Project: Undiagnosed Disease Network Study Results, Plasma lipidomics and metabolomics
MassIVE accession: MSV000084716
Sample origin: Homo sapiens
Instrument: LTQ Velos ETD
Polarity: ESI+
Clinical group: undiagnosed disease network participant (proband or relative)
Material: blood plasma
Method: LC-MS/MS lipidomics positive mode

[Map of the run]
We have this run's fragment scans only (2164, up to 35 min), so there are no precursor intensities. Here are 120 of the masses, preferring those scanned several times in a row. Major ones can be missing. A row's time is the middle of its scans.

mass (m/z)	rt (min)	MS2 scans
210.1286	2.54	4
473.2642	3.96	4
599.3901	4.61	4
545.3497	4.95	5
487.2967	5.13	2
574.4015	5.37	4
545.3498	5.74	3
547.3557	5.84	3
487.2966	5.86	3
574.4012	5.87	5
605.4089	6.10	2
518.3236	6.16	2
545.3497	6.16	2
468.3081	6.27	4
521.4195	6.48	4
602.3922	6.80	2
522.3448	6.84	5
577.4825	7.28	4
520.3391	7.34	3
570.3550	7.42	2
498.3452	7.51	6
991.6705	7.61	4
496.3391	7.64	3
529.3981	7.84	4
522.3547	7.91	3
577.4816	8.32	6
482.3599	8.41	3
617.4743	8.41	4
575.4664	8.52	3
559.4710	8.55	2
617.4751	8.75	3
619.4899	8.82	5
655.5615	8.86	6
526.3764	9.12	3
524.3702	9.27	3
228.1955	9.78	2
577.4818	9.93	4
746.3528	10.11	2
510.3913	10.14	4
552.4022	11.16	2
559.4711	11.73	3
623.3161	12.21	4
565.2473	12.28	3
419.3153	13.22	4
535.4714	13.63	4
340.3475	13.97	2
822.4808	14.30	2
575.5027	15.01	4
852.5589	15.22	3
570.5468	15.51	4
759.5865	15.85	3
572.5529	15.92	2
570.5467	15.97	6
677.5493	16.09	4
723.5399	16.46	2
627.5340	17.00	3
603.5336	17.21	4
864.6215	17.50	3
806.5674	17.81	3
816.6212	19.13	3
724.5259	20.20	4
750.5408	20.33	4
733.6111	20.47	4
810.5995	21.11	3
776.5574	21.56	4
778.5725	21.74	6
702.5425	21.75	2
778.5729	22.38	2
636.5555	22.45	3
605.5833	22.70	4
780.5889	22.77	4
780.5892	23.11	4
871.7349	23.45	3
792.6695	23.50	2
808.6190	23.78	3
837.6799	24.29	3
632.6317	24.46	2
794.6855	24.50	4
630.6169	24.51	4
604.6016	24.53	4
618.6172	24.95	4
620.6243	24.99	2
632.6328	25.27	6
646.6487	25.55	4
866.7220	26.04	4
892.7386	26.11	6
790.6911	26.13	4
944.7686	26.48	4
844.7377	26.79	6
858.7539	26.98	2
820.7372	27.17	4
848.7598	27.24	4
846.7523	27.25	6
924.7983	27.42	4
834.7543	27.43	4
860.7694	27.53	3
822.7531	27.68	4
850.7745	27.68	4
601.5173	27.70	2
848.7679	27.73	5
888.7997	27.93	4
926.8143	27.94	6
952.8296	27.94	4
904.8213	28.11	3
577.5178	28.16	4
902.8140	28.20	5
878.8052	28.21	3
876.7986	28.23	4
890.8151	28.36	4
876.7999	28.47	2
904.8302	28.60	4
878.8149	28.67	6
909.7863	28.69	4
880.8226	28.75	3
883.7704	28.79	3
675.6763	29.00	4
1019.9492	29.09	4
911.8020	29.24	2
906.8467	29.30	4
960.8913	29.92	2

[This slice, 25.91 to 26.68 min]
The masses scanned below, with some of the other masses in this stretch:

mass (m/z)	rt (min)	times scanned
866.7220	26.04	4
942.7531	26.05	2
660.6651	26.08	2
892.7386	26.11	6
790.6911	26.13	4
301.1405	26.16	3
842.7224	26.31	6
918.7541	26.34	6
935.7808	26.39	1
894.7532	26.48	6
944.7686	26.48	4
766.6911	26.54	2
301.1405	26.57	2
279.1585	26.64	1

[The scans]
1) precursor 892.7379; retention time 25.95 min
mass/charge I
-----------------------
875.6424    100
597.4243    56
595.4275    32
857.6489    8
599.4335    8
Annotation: Ion formula C57H98NO6+; adduct and structure open. A better scan would help confirm this. Some main peaks are unassigned, so the spectrum may be mixed.

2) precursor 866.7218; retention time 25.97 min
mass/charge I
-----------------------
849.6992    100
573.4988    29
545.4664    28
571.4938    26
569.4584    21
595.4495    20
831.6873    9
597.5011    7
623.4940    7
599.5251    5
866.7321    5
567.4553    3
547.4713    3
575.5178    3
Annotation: Tentative composition C55H96NO6+. Estimated probability 0.78.
Fragment ions: 569.4584 = C37H61O4+; 571.4938 = C34H67O6+; 599.5251 = C36H71O6+; 831.6873 = C55H91O5+ (H2O + NH3 lost); 849.6992 = C55H93O6+ (NH3 lost); 866.7321 = C55H96NO6+ precursor

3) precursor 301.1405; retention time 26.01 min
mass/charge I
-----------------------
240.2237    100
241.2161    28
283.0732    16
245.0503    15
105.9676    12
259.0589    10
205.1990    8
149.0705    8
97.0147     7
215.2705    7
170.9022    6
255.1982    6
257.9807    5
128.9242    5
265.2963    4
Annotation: Tentative composition C16H22NaO4+. A better scan would help confirm this. Some main peaks are unassigned, so the spectrum may be mixed.

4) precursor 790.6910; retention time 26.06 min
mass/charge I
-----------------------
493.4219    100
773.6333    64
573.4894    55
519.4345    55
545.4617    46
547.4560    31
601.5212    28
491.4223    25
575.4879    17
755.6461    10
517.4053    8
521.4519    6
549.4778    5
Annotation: Ion formula C49H92NO6+; adduct and structure open.

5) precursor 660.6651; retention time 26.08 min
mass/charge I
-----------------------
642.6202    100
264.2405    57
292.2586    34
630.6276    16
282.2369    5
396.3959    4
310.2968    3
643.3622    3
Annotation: Ion formula C44H86NO2+; adduct and structure open. A better scan would help confirm this. Some main peaks are unassigned, so the spectrum may be mixed.

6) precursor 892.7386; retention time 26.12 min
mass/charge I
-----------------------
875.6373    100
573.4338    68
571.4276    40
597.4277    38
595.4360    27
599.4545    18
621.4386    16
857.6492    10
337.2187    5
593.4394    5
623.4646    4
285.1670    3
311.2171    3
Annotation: Ion formula C57H98NO6+; adduct and structure open. A better scan would help confirm this.

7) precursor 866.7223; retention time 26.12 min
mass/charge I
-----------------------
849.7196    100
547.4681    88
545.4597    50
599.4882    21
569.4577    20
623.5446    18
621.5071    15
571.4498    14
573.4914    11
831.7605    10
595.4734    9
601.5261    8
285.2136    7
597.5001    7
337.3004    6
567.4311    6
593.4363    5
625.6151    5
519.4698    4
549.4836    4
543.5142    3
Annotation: Ion formula C55H96NO6+; adduct and structure open. A better scan would help confirm this. Estimated probability 0.93.
Fragment ions: 545.4597 = C38H59NO+•; 569.4577 = C37H61O4+; 573.4914 = C40H63NO+•; 595.4734 = C39H63O4+; 621.5071 = C38H69O6+; 849.7196 = C55H95NO5+•

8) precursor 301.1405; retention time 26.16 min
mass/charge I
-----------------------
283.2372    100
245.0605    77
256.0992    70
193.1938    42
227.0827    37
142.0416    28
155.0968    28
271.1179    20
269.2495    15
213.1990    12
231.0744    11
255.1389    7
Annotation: Tentative composition C16H22NaO4+. A better scan would help confirm this. Some main peaks are unassigned, so the spectrum may be mixed.

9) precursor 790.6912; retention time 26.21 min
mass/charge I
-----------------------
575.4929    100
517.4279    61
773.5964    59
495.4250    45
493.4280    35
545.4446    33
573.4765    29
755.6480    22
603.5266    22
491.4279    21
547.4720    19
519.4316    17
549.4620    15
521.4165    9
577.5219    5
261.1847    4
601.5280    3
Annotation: Tentative composition C49H92NO6+. A better scan would help confirm this.

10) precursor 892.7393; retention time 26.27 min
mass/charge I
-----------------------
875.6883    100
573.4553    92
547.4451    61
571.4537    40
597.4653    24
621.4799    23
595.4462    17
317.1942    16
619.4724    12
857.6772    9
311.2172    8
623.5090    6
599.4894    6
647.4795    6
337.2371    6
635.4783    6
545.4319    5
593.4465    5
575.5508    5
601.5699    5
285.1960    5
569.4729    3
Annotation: Tentative composition C57H98NO6+. A better scan would help confirm this. Some main peaks are unassigned, so the spectrum may be mixed.

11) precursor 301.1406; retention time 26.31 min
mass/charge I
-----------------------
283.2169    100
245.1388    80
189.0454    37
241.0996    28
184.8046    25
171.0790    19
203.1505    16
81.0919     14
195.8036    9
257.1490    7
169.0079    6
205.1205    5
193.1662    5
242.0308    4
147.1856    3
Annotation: Tentative composition C16H22NaO4+. A better scan would help confirm this. Some main peaks are unassigned, so the spectrum may be mixed.

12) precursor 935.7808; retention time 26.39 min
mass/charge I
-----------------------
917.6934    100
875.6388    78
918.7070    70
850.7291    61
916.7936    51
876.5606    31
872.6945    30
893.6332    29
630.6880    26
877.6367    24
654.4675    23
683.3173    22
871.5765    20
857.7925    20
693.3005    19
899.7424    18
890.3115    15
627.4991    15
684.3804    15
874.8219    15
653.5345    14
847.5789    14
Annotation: Tentative composition C59H103N2O6+. Another ion of the same compound would help confirm this.

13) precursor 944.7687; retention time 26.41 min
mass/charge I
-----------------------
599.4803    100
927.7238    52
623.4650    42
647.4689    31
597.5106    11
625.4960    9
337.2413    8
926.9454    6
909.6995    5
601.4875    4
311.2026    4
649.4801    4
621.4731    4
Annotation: Tentative composition C61H102NO6+. A better scan would help confirm this.

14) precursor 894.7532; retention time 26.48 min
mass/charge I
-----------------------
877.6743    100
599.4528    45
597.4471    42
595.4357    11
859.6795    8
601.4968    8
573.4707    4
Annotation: Tentative composition C57H100NO6+. Some main peaks are unassigned, so the spectrum may be mixed.

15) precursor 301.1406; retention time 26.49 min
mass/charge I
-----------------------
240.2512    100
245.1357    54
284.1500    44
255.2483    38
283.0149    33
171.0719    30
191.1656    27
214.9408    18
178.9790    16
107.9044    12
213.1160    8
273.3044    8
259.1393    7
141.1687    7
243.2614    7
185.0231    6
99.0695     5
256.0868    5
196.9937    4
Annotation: Tentative composition C16H22NaO4+. A better scan would help confirm this. Some main peaks are unassigned, so the spectrum may be mixed.

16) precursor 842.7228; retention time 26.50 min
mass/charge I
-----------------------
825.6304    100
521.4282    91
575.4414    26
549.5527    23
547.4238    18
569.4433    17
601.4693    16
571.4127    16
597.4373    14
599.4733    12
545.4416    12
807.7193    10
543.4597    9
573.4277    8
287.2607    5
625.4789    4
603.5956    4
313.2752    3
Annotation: Tentative composition C53H96NO6+. Some main peaks are unassigned, so the spectrum may be mixed.

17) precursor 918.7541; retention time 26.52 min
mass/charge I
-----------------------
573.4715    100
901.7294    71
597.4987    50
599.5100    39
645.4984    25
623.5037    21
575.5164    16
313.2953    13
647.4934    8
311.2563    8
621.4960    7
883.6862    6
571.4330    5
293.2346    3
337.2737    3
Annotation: Ion formula C59H100NO6+; adduct and structure open.

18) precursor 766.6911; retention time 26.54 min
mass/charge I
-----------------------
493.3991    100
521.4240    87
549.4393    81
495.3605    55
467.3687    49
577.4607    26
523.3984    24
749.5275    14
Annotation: Tentative composition C47H92NO6+. A better scan would help confirm this. Some main peaks are unassigned, so the spectrum may be mixed.

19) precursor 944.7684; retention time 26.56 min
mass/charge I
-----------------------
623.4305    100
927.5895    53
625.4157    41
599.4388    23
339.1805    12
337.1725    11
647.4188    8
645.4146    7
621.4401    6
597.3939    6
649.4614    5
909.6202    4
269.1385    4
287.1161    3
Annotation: Tentative composition C61H102NO6+. A better scan would help confirm this.

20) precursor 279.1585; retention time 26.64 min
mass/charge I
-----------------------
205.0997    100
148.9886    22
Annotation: Tentative composition C16H23O4+.

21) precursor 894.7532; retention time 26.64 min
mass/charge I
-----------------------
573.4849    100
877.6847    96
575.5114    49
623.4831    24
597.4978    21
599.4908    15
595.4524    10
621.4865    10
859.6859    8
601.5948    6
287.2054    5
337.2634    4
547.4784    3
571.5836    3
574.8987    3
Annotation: Ion formula C57H100NO6+; adduct and structure open.

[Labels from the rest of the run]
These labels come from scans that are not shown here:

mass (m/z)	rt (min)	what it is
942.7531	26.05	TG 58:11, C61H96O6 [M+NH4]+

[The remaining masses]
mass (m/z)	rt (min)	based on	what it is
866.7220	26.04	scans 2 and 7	tentatively C55H96NO6+
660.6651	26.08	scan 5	probably C44H86NO2+ (the spectrum may be mixed)
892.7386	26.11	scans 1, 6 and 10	probably C57H98NO6+ (the spectrum may be mixed)
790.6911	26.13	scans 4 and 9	probably C49H92NO6+
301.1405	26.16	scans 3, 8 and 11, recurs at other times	tentatively C16H22NaO4+ (the spectrum may be mixed) (perhaps background, or a peak's tail)
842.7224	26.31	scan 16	tentatively C53H96NO6+ (the spectrum may be mixed)
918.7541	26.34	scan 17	probably C59H100NO6+
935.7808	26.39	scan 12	tentatively C59H103N2O6+
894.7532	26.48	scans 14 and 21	tentatively C57H100NO6+ (the spectrum may be mixed)
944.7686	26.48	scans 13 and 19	tentatively C61H102NO6+
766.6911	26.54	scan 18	tentatively C47H92NO6+ (the spectrum may be mixed)
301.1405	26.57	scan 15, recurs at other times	tentatively C16H22NaO4+ (the spectrum may be mixed) (perhaps background, or a peak's tail)
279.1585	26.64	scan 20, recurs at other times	tentatively C16H23O4+ (perhaps background, or a peak's tail)